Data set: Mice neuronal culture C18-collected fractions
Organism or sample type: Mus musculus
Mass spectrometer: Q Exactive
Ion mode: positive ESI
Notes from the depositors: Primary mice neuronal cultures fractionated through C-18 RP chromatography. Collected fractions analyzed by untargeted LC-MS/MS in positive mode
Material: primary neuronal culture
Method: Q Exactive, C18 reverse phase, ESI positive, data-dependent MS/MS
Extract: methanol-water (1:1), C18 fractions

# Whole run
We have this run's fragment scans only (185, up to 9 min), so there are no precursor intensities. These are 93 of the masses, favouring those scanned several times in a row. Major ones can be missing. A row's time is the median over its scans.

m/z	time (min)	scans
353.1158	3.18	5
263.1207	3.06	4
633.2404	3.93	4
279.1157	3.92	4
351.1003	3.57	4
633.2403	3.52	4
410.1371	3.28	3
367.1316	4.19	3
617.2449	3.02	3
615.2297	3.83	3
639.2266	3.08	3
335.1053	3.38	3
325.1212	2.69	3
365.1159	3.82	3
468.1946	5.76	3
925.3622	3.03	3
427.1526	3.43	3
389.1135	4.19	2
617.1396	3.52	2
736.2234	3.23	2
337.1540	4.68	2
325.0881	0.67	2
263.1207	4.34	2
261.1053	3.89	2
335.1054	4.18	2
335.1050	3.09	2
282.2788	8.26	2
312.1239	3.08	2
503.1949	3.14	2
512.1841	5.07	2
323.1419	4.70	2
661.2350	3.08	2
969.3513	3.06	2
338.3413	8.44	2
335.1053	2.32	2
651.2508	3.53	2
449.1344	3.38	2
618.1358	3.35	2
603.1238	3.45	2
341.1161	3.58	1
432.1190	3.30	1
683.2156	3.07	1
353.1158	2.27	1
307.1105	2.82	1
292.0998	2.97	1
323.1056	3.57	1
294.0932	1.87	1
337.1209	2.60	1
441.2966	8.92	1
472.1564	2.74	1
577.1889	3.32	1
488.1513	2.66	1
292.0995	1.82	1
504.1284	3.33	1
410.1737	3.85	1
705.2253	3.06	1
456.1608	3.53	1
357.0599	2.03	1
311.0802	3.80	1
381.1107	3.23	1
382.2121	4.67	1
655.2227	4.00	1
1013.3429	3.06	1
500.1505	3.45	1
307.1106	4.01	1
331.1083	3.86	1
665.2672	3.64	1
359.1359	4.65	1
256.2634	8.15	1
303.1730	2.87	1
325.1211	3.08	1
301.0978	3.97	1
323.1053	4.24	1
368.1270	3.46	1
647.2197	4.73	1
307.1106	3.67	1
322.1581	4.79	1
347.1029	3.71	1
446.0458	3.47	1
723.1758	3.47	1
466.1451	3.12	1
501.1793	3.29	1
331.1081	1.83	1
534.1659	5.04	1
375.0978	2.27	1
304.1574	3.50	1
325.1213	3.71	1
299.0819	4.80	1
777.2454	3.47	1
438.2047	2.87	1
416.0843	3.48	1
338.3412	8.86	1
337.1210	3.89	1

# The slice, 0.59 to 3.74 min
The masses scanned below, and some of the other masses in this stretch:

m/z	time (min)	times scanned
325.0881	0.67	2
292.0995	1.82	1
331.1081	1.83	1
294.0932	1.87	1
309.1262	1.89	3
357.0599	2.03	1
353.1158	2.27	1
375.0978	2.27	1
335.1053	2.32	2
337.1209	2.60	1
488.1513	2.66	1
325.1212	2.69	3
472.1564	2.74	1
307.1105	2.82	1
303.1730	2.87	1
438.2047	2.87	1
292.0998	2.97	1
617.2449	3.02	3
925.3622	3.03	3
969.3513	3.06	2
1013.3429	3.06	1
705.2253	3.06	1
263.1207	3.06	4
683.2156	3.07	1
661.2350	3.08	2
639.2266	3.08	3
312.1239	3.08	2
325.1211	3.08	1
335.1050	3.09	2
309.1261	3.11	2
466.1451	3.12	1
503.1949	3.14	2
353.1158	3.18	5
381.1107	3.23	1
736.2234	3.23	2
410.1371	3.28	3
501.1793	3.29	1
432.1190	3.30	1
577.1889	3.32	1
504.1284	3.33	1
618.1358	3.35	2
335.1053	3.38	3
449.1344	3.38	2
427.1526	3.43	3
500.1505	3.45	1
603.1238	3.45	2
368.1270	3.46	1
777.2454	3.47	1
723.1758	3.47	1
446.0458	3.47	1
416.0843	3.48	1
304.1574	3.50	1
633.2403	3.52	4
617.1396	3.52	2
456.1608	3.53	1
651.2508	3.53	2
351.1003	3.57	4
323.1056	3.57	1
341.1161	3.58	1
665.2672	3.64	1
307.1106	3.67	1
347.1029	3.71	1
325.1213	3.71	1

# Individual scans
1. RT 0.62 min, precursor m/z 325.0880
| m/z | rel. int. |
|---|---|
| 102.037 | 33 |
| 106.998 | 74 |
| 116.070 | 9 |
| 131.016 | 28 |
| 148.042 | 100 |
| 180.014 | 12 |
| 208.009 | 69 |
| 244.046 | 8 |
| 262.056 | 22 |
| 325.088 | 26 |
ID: Ion C11H21N2O5S2+, likely [M+H]+ of C11H20N2O5S2; structure open. Estimated probability 0.98. Likely class: Carboxylic acids and derivatives.
Possible structures for C11H20N2O5S2 [M+H]+ (probability):
  CC(C)(SSC(C)(C)C(NC=O)C(=O)O)C(N)C(=O)O (in silico) (0.20)
  other (0.80)
Assigned peaks:
  102.037 C4H8NS+
  116.070 C5H10NO2+
  131.016 C5H7O2S+ (C6H14N2O3S lost)
  148.042 C5H10NO2S+ (C6H11NO3S lost)
  180.014 C5H10NO2S2+ (C6H11NO3 lost)
  208.009 C6H10NO3S2+ (C5H11NO2 lost)
  244.046 C10H14NO2S2+
  262.056 C10H16NO3S2+ (CH5NO2 lost)
  325.088 C11H21N2O5S2+ precursor

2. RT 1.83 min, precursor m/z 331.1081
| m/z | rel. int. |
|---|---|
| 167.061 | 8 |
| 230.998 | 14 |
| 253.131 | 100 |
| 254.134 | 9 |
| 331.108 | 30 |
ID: Likely benzylpenilloic acid, CC1(C)SC(CNC(=O)Cc2ccccc2)NC1C(=O)O (C15H20N2O3S, [M+Na]+). Estimated probability 0.73. Likely class: Carboxylic acids and derivatives. Another ion of the same compound would help confirm this.
Assigned peaks:
  253.131 C14H18N2NaO+ (CH2O2S lost)
  331.108 C15H20N2NaO3S+ precursor

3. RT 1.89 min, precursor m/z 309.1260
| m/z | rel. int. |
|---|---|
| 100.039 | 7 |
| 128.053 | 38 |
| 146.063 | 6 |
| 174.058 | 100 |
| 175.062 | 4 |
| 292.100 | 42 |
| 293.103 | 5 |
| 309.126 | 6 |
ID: Tentatively benzylpenilloic acid, CC1(C)SC(CNC(=O)Cc2ccccc2)NC1C(=O)O or a related isomer (C15H20N2O3S, [M+H]+). Estimated probability 0.52. Likely class: Carboxylic acids and derivatives.
Possible structures for C15H20N2O3S [M+H]+ (probability):
  benzylpenilloic acid, CC1(C)SC(CNC(=O)Cc2ccccc2)NC1C(=O)O (0.45)
  other (0.55)
Assigned peaks:
  100.039 C4H6NO2+
  128.053 C6H10NS+ (C9H11NO3 lost)
  146.063 C6H12NOS+ (C9H9NO2 lost)
  174.058 C7H12NO2S+ (C8H9NO lost)
  292.100 C15H18NO3S+ (NH3 lost)
  309.126 C15H21N2O3S+ precursor

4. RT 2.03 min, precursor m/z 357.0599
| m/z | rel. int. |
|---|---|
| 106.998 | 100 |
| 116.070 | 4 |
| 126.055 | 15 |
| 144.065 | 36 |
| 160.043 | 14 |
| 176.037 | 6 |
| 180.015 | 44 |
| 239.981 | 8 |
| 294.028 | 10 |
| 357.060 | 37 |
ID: Ion C11H21N2O5S3+, likely [M+H]+ of C11H20N2O5S3; structure open. Estimated probability 0.93. Likely class: Carboxylic acids and derivatives.
Possible structures for C11H20N2O5S3 [M+H]+ (probability):
  CC(C)(SSSC(C)(C)C(NC=O)C(=O)O)C(N)C(=O)O (in silico) (0.21)
  other (0.79)
Assigned peaks:
  116.070 C5H10NO2+
  126.055 C6H8NO2+
  144.065 C6H10NO3+
  160.043 C6H10NO2S+ (C5H11NO3S2 lost)
  176.037 C6H10NO3S+ (C5H11NO2S2 lost)
  180.015 C5H10NO2S2+ (C6H11NO3S lost)
  239.981 C6H10NO3S3+ (C5H11NO2 lost)
  294.028 C10H16NO3S3+ (CH5NO2 lost)
  357.060 C11H21N2O5S3+ precursor

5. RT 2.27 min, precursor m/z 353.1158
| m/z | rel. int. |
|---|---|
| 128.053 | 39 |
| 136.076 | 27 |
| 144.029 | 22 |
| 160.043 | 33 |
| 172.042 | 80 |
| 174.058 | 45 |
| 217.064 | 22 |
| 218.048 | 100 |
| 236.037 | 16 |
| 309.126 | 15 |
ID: Ion C16H21N2O5S+, likely [M+H]+ of C16H20N2O5S; structure open. Estimated probability 0.94.
Possible structures for C16H20N2O5S [M+H]+ (probability):
  Benzylpenicilloic acid, CC1(C)SC(C(NC(=O)Cc2ccccc2)C(=O)O)NC1C(=O)O (0.43)
  CC1(C)C(C(=O)O)N2C(=O)C(NC(=O)Cc3ccccc3)C2[SH]1O (0.10)
  CC(C)(S)C(NC=C(NC(=O)Cc1ccccc1)C(=O)O)C(=O)O (0.03)
  other (0.44)
Assigned peaks:
  128.053 C6H10NS+
  136.076 C8H10NO+
  144.029 C5H6NO4+
  160.043 C6H10NO2S+ (C10H11NO3 lost)
  172.042 C7H10NO2S+ (C9H11NO3 lost)
  174.058 C7H12NO2S+ (C9H9NO3 lost)
  217.064 C8H13N2O3S+ (C8H8O2 lost)
  218.048 C8H12NO4S+ (C8H9NO lost)
  236.037 C11H10NO3S+ (C5H11NO2 lost)
  309.126 C15H21N2O3S+ (CO2 lost)

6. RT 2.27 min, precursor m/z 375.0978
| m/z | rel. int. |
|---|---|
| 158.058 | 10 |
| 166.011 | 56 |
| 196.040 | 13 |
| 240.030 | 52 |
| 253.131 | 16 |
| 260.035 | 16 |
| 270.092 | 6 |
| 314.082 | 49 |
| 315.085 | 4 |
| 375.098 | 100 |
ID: Appears at about the same time as scan 5, and together they fit one molecule, C16H20N2O5S, as [M+H]+ there and [M+Na]+ here. Tentatively Benzylpenicilloic acid, CC1(C)SC(C(NC(=O)Cc2ccccc2)C(=O)O)NC1C(=O)O or a related isomer (C16H20N2O5S, [M+Na]+). Another ion of the same compound would help confirm this. Estimated probability 0.51.
Assigned peaks:
  158.058 C8H9NNaO+
  166.011 C5H5NNaO4+
  240.030 C8H11NNaO4S+ (C8H9NO lost)
  253.131 C14H18N2NaO+ (C2H2O4S lost)
  260.035 C11H11NNaO3S+ (C5H9NO2 lost)
  270.092 C14H17NNaOS+ (C2H3NO4 lost)
  314.082 C15H17NNaO3S+ (CH3NO2 lost)
  375.098 C16H20N2NaO5S+ precursor

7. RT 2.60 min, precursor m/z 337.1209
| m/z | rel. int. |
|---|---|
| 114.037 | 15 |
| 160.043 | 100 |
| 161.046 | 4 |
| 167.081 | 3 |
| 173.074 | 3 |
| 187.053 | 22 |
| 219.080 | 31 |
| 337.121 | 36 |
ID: Ion C16H21N2O4S+, likely [M+H]+ of C16H20N2O4S; structure open. Estimated probability 0.87.
Assigned peaks:
  114.037 C5H8NS+
  160.043 C6H10NO2S+ (C10H11NO2 lost)
  219.080 C8H15N2O3S+ (C8H6O lost)
  337.121 C16H21N2O4S+ precursor

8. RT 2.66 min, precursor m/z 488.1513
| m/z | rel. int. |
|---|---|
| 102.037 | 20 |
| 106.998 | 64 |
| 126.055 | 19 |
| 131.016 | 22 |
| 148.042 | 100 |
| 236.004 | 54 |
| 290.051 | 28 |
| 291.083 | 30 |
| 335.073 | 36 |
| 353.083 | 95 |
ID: Small ions: 126.055 C6H8NO2+. Tentative formulas, best first: C20H30N3O7S2+ 0.26.

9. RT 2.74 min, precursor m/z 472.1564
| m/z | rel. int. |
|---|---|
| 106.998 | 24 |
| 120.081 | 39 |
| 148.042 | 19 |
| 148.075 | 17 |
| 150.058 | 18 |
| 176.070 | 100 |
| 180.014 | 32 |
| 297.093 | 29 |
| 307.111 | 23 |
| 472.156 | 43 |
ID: Ion C20H30N3O6S2+, likely [M+H]+ of C20H29N3O6S2; structure open. Estimated probability 0.99. Likely class: Carboxylic acids and derivatives.
Assigned peaks:
  120.081 C8H10N+
  148.042 C5H10NO2S+
  148.075 C9H10NO+
  150.058 C5H12NO2S+
  176.070 C10H10NO2+
  180.014 C5H10NO2S2+
  307.111 C15H19N2O3S+ (C5H11NO3S lost)
  472.156 C20H30N3O6S2+ precursor

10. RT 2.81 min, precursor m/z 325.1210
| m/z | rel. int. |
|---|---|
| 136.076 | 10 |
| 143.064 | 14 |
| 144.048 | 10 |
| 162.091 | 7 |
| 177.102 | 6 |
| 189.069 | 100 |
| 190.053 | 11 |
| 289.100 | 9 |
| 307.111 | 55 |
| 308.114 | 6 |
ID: Ion C15H21N2O4S+, likely [M+H]+ of C15H20N2O4S; structure open. Estimated probability 0.92. Likely class: Carboxylic acids and derivatives.
Possible structures for C15H20N2O4S [M+H]+ (probability):
  CC1(CO)SC(CNC(=O)Cc2ccccc2)NC1C(=O)O (in silico) (0.14)
  other (0.86)
Assigned peaks:
  136.076 C8H10NO+ (C7H11NO3S lost)
  143.064 C6H11N2S+ (C9H10O4 lost)
  144.048 C6H10NOS+ (C9H11NO3 lost)
  162.091 C10H12NO+ (C5H9NO3S lost)
  177.102 C10H13N2O+ (C5H8O3S lost)
  189.069 C7H13N2O2S+ (C8H8O2 lost)
  190.053 C7H12NO3S+ (C8H9NO lost)
  289.100 C15H17N2O2S+ (2 H2O lost)
  307.111 C15H19N2O3S+ (H2O lost)

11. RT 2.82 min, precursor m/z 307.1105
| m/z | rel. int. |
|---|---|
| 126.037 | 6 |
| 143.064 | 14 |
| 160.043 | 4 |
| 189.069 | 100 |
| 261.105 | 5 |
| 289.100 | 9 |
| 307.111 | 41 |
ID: Tentative composition C15H19N2O3S+. Estimated probability 0.60.
Assigned peaks:
  126.037 C6H8NS+ (C9H11NO3 lost)
  143.064 C6H11N2S+ (C9H8O3 lost)
  189.069 C7H13N2O2S+ (C8H6O lost)
  261.105 C14H17N2OS+ (CH2O2 lost)
  289.100 C15H17N2O2S+ (H2O lost)
  307.111 C15H19N2O3S+ precursor

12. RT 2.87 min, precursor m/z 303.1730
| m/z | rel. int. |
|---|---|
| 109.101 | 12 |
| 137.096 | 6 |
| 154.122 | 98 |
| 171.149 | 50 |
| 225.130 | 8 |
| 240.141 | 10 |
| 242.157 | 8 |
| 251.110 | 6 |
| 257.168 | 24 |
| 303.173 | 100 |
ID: Ion C14H27N2O3S+, likely [M+H]+ of C14H26N2O3S; structure open. Estimated probability 0.85. Likely class: Carboxylic acids and derivatives.
Assigned peaks:
  109.101 C8H13+ (C6H14N2O3S lost)
  137.096 C9H13O+ (C5H14N2O2S lost)
  154.122 C9H16NO+ (C5H11NO2S lost)
  171.149 C9H19N2O+ (C5H8O2S lost)
  225.130 C13H21OS+ (CH6N2O2 lost)
  240.141 C13H22NOS+ (CH5NO2 lost)
  242.157 C13H24NOS+ (CH3NO2 lost)
  257.168 C13H25N2OS+ (CH2O2 lost)
  303.173 C14H27N2O3S+ precursor

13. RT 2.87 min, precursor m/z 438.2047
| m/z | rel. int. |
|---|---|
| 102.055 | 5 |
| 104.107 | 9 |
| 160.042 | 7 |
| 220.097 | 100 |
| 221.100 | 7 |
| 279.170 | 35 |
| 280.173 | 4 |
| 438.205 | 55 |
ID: Tentative formulas, best first: C21H32N3O5S+ 0.53. If right, neutral C21H31N3O5S, [M+H]+. Under C21H32N3O5S+: fragment formulas: 279.170 C15H23N2O3+, 220.097 C12H14NO3+, 160.042 C6H10NO2S+, 104.107 C5H14NO+, 102.055 C4H8NO2+.

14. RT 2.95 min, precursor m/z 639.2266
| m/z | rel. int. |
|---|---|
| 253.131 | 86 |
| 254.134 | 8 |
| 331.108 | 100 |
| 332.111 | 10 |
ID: The ion is C30H40N4NaO6S2+. Another ion of the same compound would help confirm this. Estimated probability 0.94.
Assigned peaks:
  253.131 C14H18N2NaO+

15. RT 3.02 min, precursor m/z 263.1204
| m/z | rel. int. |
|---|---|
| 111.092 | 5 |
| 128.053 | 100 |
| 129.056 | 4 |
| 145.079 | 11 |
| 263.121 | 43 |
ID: Tentative composition C14H19N2OS+. Estimated probability 0.60.
Assigned peaks:
  111.092 C6H11N2+ (C8H8OS lost)
  128.053 C6H10NS+ (C8H9NO lost)
  145.079 C6H13N2S+ (C8H6O lost)
  263.121 C14H19N2OS+ precursor

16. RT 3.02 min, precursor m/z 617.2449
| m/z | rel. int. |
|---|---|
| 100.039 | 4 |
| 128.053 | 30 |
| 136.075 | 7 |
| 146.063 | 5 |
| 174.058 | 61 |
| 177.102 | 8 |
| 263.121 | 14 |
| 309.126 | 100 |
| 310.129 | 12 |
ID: The ion is C30H41N4O6S2+. Estimated probability 0.96. Likely class: Carboxylic acids and derivatives.
Assigned peaks:
  100.039 C4H6NO2+
  128.053 C6H10NS+
  136.075 C8H10NO+
  146.063 C6H12NOS+
  174.058 C7H12NO2S+
  177.102 C10H13N2O+
  263.121 C14H19N2OS+

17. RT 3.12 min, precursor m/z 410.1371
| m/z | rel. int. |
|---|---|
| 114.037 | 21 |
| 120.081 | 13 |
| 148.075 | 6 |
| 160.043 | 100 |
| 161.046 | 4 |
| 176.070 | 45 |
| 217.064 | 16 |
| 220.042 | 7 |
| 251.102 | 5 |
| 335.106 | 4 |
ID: Ion C18H24N3O6S+, likely [M+H]+ of C18H23N3O6S; structure open. Estimated probability 0.93. Likely class: Carboxylic acids and derivatives.
Possible structures for C18H23N3O6S [M+H]+ (probability):
  CC1(C)SC(C(NC(=O)Cc2ccccc2)C(=O)NCC(=O)O)NC1C(=O)O (in silico) (0.22)
  other (0.78)
Assigned peaks:
  114.037 C5H8NS+
  120.081 C8H10N+
  148.075 C9H10NO+
  160.043 C6H10NO2S+
  176.070 C10H10NO2+
  220.042 C11H10NO2S+ (C7H14N2O4 lost)
  251.102 C12H15N2O4+ (C6H9NO2S lost)
  335.106 C16H19N2O4S+ (C2H5NO2 lost)

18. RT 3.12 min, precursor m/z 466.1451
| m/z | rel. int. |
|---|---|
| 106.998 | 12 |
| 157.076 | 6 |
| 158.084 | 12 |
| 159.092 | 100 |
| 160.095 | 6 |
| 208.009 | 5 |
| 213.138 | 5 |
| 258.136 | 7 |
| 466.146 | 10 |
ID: Small ions: 159.092 C10H11N2+, 157.076 C10H9N2+. Often a marker: 159.092 (tryptophan immonium); isomers are possible.

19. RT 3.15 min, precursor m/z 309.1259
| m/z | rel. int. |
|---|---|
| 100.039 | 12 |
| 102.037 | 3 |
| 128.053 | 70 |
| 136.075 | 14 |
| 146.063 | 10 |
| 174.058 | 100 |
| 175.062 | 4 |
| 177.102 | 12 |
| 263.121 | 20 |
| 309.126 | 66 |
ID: The ion is C15H21N2O3S+. Estimated probability 0.99. Likely class: Carboxylic acids and derivatives.
Assigned peaks:
  100.039 C4H6NO2+
  128.053 C6H10NS+ (C9H11NO3 lost)
  136.075 C8H10NO+ (C7H11NO2S lost)
  146.063 C6H12NOS+ (C9H9NO2 lost)
  174.058 C7H12NO2S+ (C8H9NO lost)
  177.102 C10H13N2O+ (C5H8O2S lost)
  263.121 C14H19N2OS+ (CH2O2 lost)
  309.126 C15H21N2O3S+ precursor

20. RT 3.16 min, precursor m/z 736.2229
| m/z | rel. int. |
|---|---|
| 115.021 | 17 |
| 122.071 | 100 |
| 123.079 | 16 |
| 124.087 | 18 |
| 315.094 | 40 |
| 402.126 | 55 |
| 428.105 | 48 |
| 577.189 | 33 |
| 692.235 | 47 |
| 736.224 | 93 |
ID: Neutral losses: CO2 to 692.235. Small ions: 124.087 C6H10N3+, 122.071 C6H8N3+.

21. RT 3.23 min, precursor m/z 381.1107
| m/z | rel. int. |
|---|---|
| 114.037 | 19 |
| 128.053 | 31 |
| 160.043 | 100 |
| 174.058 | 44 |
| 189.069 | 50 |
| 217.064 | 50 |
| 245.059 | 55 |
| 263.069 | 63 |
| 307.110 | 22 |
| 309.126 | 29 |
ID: Ion C17H21N2O6S+, likely [M+H]+ of C17H20N2O6S; structure open. Estimated probability 0.84. Likely class: Carboxylic acids and derivatives.
Possible structures for C17H20N2O6S [M+H]+ (probability):
  CC1(C)SC(C(NC(=O)Cc2ccccc2)C(=O)O)N(C=O)C1C(=O)O (0.43)
  other (0.57)
Assigned peaks:
  114.037 C5H8NS+
  128.053 C6H10NS+
  160.043 C6H10NO2S+
  174.058 C7H12NO2S+
  245.059 C9H13N2O4S+ (C8H8O2 lost)
  263.069 C9H15N2O5S+ (C8H6O lost)
  307.110 C15H19N2O3S+ (C2H2O3 lost)
  309.126 C15H21N2O3S+ (C2O3 lost)

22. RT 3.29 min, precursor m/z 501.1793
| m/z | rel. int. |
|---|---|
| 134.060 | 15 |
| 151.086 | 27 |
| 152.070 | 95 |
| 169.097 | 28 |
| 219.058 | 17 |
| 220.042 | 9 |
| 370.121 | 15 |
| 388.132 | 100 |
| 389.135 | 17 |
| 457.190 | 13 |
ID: Neutral losses: CO2 to 457.190. Small ions: 169.097 C8H13N2O2+, 152.070 C8H10NO2+, 151.086 C8H11N2O+. Tentative formulas, best first: C24H29N4O6S+ 0.13.

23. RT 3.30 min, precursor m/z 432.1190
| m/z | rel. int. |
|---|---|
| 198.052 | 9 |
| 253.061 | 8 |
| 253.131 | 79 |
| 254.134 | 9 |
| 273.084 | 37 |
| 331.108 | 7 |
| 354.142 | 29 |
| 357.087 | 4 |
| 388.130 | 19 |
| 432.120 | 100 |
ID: Comes out with scan 17, and together they fit one molecule, C18H23N3O6S, as [M+H]+ there and [M+Na]+ here. The ion is then C18H23N3NaO6S+.
Possible structures for C18H23N3O6S [M+Na]+ (probability):
  CC1(C)SC(C(NC(=O)Cc2ccccc2)C(=O)NCC(=O)O)NC1C(=O)O (in silico) (0.15)
  other (0.85)
Assigned peaks:
  198.052 C10H9NNaO2+
  253.131 C14H18N2NaO+ (C4H5NO5S lost)
  273.084 C12H14N2NaO4+ (C6H9NO2S lost)
  331.108 C15H20N2NaO3S+ (C3H3NO3 lost)
  354.142 C17H21N3NaO4+ (CH2O2S lost)
  357.087 C16H18N2NaO4S+ (C2H5NO2 lost)
  388.130 C17H23N3NaO4S+ (CO2 lost)
  432.120 C18H23N3NaO6S+ precursor

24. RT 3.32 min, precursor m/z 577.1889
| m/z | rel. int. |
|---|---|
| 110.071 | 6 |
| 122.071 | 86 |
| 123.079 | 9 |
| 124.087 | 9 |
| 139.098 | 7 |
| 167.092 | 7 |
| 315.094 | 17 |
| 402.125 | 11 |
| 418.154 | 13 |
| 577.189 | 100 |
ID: Small ions: 139.098 C6H11N4+, 124.087 C6H10N3+, 122.071 C6H8N3+, 110.071 C5H8N3+.

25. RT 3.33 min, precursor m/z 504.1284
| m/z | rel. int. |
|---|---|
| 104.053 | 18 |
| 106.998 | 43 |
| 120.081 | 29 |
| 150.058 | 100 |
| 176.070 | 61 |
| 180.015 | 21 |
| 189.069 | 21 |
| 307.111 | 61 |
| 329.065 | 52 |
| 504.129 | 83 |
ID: Tentative formulas, best first: C19H26N3O11S+ 0.66. If right, neutral C19H25N3O11S, [M+H]+. Under C19H26N3O11S+: fragments: 307.111 C15H19N2O3S+, 180.015 C4H6NO7+, 176.070 C10H10NO2+, 150.058 C5H12NO2S+, 120.081 C8H10N+, 106.998 C2H3O5+, 104.053 C4H10NS+.

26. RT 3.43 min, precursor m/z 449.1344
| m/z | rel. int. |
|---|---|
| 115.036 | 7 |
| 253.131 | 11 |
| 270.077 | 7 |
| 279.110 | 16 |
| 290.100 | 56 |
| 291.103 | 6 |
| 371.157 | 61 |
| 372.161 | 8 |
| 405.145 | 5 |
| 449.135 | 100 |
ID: Tentative formulas, best first: C19H26N2NaO7S+ 0.10.

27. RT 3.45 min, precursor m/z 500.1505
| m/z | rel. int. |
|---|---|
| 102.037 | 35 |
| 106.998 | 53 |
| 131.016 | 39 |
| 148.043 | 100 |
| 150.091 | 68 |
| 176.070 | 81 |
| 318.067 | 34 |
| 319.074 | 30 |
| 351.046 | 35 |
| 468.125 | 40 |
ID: Neutral losses: CH4O to 468.125. Small ions: 150.091 C9H12NO+.

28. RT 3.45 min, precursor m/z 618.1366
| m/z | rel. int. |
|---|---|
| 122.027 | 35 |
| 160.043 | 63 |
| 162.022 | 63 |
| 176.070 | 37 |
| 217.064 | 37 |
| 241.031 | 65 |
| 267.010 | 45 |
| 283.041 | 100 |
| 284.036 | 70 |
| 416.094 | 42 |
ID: Tentative formulas, best first: C25H29N3NaO12S+ 0.11.

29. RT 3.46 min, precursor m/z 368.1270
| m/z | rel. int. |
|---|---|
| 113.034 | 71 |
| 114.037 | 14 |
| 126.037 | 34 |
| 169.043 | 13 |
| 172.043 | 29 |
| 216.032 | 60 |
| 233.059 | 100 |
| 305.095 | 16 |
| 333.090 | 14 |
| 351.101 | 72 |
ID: The ion is C16H22N3O5S+. Estimated probability 0.99.
Assigned peaks:
  113.034 C4H5N2O2+
  126.037 C6H8NS+
  169.043 C7H9N2OS+ (C9H13NO4 lost)
  172.043 C7H10NO2S+ (C9H12N2O3 lost)
  216.032 C8H10NO4S+ (C8H12N2O lost)
  233.059 C8H13N2O4S+ (C8H9NO lost)
  305.095 C15H17N2O3S+ (CH5NO2 lost)
  333.090 C16H17N2O4S+ (H2O + NH3 lost)
  351.101 C16H19N2O5S+ (NH3 lost)

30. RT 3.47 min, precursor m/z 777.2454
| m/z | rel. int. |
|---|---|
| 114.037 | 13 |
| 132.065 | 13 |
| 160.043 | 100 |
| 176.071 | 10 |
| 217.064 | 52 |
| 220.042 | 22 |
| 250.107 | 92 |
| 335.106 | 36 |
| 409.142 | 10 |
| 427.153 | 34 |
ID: Small ions: 132.065 C5H10NO3+.

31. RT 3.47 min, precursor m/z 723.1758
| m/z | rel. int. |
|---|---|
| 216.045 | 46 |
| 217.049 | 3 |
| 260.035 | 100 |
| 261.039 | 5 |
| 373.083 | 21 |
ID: Ion C32H36N4NaO10S2+, likely [2M+Na]+ of C16H18N2O5S; structure open. Another ion of the same compound would help confirm this. Estimated probability 0.90.

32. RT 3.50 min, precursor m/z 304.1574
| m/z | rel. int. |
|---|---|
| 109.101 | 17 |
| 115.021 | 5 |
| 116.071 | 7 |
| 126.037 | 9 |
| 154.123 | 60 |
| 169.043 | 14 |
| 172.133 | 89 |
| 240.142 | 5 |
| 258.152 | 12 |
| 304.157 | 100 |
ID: Ion C14H26NO4S+, likely [M+H]+ of C14H25NO4S; structure open. Estimated probability 0.94.
Possible structures for C14H25NO4S [M+H]+ (probability):
  CC1(C)SC(CCCCCCCC(=O)O)NC1C(=O)O (in silico) (0.12)
  other (0.88)
Assigned peaks:
  109.101 C8H13+ (C6H13NO4S lost)
  115.021 C5H7OS+ (C9H19NO3 lost)
  116.071 C5H10NO2+ (C9H16O2S lost)
  126.037 C6H8NS+ (C8H18O4 lost)
  154.123 C9H16NO+ (C5H10O3S lost)
  172.133 C9H18NO2+ (C5H8O2S lost)
  240.142 C13H22NOS+ (CH2O2 + H2O lost)
  258.152 C13H24NO2S+ (CH2O2 lost)
  304.157 C14H26NO4S+ precursor

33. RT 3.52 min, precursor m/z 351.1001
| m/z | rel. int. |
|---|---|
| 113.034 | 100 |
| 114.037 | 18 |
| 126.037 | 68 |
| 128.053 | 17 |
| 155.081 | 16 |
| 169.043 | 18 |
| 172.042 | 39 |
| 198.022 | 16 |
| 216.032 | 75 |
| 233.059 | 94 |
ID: Ion C16H19N2O5S+, likely [M+H]+ of C16H18N2O5S; structure open. Estimated probability 0.98.
Possible structures for C16H18N2O5S [M+H]+ (probability):
  CC1(C)SC(=C(NC(=O)Cc2ccccc2)C(=O)O)NC1C(=O)O (0.11)
  CC1=C(C(=O)O)NC(C(NC(=O)Cc2ccccc2)C(=O)O)SC1 (in silico) (0.03)
  other (0.86)
Assigned peaks:
  113.034 C4H5N2O2+
  126.037 C6H8NS+
  128.053 C6H10NS+
  155.081 C7H11N2O2+ (C9H8O3S lost)
  169.043 C7H9N2OS+ (C9H10O4 lost)
  172.042 C7H10NO2S+ (C9H9NO3 lost)
  198.022 C8H8NO3S+ (C8H11NO2 lost)
  216.032 C8H10NO4S+ (C8H9NO lost)
  233.059 C8H13N2O4S+ (C8H6O lost)

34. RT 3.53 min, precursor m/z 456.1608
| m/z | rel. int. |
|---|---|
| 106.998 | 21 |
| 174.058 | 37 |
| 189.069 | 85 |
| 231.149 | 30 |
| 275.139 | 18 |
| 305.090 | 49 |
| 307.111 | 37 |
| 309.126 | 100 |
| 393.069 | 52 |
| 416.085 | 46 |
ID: Not annotated.

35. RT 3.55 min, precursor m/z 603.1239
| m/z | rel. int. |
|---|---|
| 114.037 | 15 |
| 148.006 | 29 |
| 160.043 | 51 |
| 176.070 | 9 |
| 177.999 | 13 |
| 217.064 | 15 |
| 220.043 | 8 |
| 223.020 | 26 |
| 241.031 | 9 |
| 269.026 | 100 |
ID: Ion C32H20FN6O4S+; neutral C32H19FN6O4S, RDBE 26; structure open.
Assigned peaks:
  148.006 C4H6NO3S+
  176.070 C10H10NO2+
  220.043 C11H10NO2S+

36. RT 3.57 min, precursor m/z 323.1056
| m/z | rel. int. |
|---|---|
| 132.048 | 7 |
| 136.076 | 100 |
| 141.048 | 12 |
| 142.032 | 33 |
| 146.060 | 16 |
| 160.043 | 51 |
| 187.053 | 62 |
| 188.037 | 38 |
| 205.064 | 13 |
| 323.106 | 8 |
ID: Ion C15H19N2O4S+, likely [M+H]+ of C15H18N2O4S; structure open. Estimated probability 0.82.
Assigned peaks:
  132.048 C5H10NOS+ (C10H9NO3 lost)
  136.076 C8H10NO+ (C7H9NO3S lost)
  141.048 C6H9N2S+ (C9H10O4 lost)
  142.032 C6H8NOS+ (C9H11NO3 lost)
  146.060 C9H8NO+ (C6H11NO3S lost)
  160.043 C6H10NO2S+ (C9H9NO2 lost)
  187.053 C7H11N2O2S+ (C8H8O2 lost)
  188.037 C7H10NO3S+ (C8H9NO lost)
  205.064 C7H13N2O3S+ (C8H6O lost)
  323.106 C15H19N2O4S+ precursor

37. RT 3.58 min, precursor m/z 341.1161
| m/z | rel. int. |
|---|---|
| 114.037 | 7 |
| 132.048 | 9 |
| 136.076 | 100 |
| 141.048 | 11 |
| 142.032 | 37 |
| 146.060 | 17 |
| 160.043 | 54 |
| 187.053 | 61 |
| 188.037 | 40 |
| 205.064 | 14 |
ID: Ion C15H21N2O5S+, likely [M+H]+ of C15H20N2O5S; structure open. Estimated probability 0.76. Likely class: Carboxylic acids and derivatives.
Assigned peaks:
  114.037 C5H8NS+
  132.048 C5H10NOS+
  136.076 C8H10NO+
  141.048 C6H9N2S+
  142.032 C6H8NOS+ (C9H13NO4 lost)
  146.060 C9H8NO+ (C6H13NO4S lost)
  160.043 C6H10NO2S+ (C9H11NO3 lost)
  188.037 C7H10NO3S+ (C8H11NO2 lost)
  205.064 C7H13N2O3S+ (C8H8O2 lost)

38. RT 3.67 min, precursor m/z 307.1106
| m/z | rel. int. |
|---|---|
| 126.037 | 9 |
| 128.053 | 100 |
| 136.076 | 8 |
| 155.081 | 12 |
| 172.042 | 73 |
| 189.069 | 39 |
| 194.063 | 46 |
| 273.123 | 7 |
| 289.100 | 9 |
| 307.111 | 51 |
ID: The ion is C15H19N2O3S+. Estimated probability 0.99.
Assigned peaks:
  126.037 C6H8NS+ (C9H11NO3 lost)
  128.053 C6H10NS+ (C9H9NO3 lost)
  136.076 C8H10NO+ (C7H9NO2S lost)
  155.081 C7H11N2O2+ (C8H8OS lost)
  172.042 C7H10NO2S+ (C8H9NO lost)
  189.069 C7H13N2O2S+ (C8H6O lost)
  194.063 C10H12NOS+ (C5H7NO2 lost)
  273.123 C15H17N2O3+ (H2S lost)
  289.100 C15H17N2O2S+ (H2O lost)
  307.111 C15H19N2O3S+ precursor

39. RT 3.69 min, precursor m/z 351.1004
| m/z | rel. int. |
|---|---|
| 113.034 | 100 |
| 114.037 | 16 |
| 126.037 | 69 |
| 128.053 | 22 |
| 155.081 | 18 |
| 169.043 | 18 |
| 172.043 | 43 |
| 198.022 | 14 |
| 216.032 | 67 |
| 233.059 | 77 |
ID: Ion C16H19N2O5S+, likely [M+H]+ of C16H18N2O5S; structure open. Estimated probability 0.98.
Possible structures for C16H18N2O5S [M+H]+ (probability):
  CC1(C)SC(=C(NC(=O)Cc2ccccc2)C(=O)O)NC1C(=O)O (0.11)
  CC1=C(C(=O)O)NC(C(NC(=O)Cc2ccccc2)C(=O)O)SC1 (in silico) (0.03)
  other (0.86)
Assigned peaks:
  113.034 C4H5N2O2+
  126.037 C6H8NS+
  128.053 C6H10NS+
  155.081 C7H11N2O2+ (C9H8O3S lost)
  169.043 C7H9N2OS+ (C9H10O4 lost)
  172.043 C7H10NO2S+ (C9H9NO3 lost)
  198.022 C8H8NO3S+ (C8H11NO2 lost)
  216.032 C8H10NO4S+ (C8H9NO lost)
  233.059 C8H13N2O4S+ (C8H6O lost)

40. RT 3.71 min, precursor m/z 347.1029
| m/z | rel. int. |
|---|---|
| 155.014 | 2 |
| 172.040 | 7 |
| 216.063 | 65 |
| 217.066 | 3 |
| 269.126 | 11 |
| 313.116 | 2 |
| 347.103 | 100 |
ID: Ion C15H20N2NaO4S+, likely [M+Na]+ of C15H20N2O4S; structure open. Estimated probability 0.99. Likely class: Carboxylic acids and derivatives.
Assigned peaks:
  216.063 C10H11NNaO3+ (C5H9NOS lost)
  269.126 C14H18N2NaO2+ (CH2O2S lost)
  347.103 C15H20N2NaO4S+ precursor

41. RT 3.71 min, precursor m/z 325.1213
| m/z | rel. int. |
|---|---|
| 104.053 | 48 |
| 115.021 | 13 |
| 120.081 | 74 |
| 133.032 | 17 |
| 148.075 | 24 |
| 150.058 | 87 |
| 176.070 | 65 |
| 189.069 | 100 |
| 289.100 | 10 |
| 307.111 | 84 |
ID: Comes out with scan 40, and the two masses fit one molecule, C15H20N2O4S, as [M+Na]+ there and [M+H]+ here. That would make the ion C15H21N2O4S+.
Possible structures for C15H20N2O4S [M+H]+ (probability):
  CSCCC(NC(=O)CNC(=O)Cc1ccccc1)C(=O)O (0.44)
  CC(C)(S)C(NC(=O)CNC(=O)Cc1ccccc1)C(=O)O (in silico) (0.07)
  other (0.49)
Assigned peaks:
  104.053 C4H10NS+
  115.021 C5H7OS+
  120.081 C8H10N+
  133.032 C5H9O2S+ (C10H12N2O2 lost)
  148.075 C9H10NO+ (C6H11NO3S lost)
  150.058 C5H12NO2S+ (C10H9NO2 lost)
  176.070 C10H10NO2+ (C5H11NO2S lost)
  189.069 C7H13N2O2S+ (C8H8O2 lost)
  289.100 C15H17N2O2S+ (2 H2O lost)
  307.111 C15H19N2O3S+ (H2O lost)

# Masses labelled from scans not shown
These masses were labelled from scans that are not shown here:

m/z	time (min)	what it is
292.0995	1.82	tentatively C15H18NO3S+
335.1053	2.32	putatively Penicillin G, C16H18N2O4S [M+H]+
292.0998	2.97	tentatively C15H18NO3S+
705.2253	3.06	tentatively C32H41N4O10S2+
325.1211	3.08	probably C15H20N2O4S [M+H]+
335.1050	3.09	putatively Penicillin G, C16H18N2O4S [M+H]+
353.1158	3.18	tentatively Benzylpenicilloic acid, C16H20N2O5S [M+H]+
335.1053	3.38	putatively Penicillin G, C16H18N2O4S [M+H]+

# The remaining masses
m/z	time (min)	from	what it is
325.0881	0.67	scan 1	probably C11H20N2O5S2 [M+H]+
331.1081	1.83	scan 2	likely benzylpenilloic acid, C15H20N2O3S [M+Na]+
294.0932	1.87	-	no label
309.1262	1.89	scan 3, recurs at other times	tentatively benzylpenilloic acid or an isomer, C15H20N2O3S [M+H]+ (perhaps background, or a peak's tail)
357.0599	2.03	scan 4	probably C11H20N2O5S3 [M+H]+
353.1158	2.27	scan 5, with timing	probably [M+H]+ of the molecule that gives 375.0978 (tentatively Benzylpenicilloic acid or an isomer)
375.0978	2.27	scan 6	tentatively Benzylpenicilloic acid or an isomer, C16H20N2O5S [M+Na]+
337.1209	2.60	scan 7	probably C16H20N2O4S [M+H]+
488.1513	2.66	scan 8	no label
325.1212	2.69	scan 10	probably C15H20N2O4S [M+H]+
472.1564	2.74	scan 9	probably C20H29N3O6S2 [M+H]+
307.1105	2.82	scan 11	tentatively C15H19N2O3S+
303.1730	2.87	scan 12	probably C14H26N2O3S [M+H]+
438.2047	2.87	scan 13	no label
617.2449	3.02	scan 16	C30H41N4O6S2+
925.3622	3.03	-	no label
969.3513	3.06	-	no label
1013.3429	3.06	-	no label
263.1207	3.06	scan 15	tentatively C14H19N2OS+
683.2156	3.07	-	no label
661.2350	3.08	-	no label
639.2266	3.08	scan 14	probably C30H40N4NaO6S2+
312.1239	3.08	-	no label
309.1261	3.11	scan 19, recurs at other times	C15H21N2O3S+ (perhaps background, or a peak's tail)
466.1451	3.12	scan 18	no label
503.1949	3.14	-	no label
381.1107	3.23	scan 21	probably C17H20N2O6S [M+H]+
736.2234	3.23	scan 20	no label
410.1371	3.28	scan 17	probably C18H23N3O6S [M+H]+
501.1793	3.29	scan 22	no label
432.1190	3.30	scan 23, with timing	probably [M+Na]+ of the molecule that gives 410.1371 (C18H23N3O6S)
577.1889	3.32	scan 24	no label
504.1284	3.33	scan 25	no label
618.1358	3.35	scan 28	no label
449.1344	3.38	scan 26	no label
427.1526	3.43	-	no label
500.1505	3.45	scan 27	no label
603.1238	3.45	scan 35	C32H20FN6O4S+
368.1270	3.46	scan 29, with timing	probably [M+NH4]+ of the molecule that gives 723.1758 (C16H18N2O5S)
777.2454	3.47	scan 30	no label
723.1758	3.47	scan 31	probably C16H18N2O5S [2M+Na]+
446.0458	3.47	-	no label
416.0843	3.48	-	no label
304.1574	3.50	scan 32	probably C14H25NO4S [M+H]+
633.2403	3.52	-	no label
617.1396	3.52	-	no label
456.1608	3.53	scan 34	no label
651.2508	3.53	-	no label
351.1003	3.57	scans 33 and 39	probably C16H18N2O5S [M+H]+
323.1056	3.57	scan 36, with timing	probably [M+H-H2O]+ of the molecule that gives 341.1161 (C15H20N2O5S)
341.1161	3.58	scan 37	probably C15H20N2O5S [M+H]+
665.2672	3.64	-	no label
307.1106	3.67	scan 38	C15H19N2O3S+
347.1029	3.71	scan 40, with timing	probably [M+Na]+ of the molecule that gives 325.1213 (C15H20N2O4S)
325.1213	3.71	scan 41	probably C15H20N2O4S [M+H]+

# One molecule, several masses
- At 2.27 min, 2 masses probably come from one molecule, tentatively Benzylpenicilloic acid or an isomer (C16H20N2O5S): 375.0978 [M+Na]+ and 353.1158 [M+H]+.
- At 3.28 min, 2 masses probably come from one molecule, C18H23N3O6S: 410.1371 [M+H]+ and 432.1190 [M+Na]+.
- At 3.47 min, 2 masses probably come from one molecule, C16H18N2O5S: 723.1758 [2M+Na]+ and 368.1270 [M+NH4]+.
- At 3.58 min, 2 masses probably come from one molecule, C15H20N2O5S: 341.1161 [M+H]+ and 323.1056 [M+H-H2O]+.
- At 3.71 min, 2 masses probably come from one molecule, C15H20N2O4S: 325.1213 [M+H]+ and 347.1029 [M+Na]+.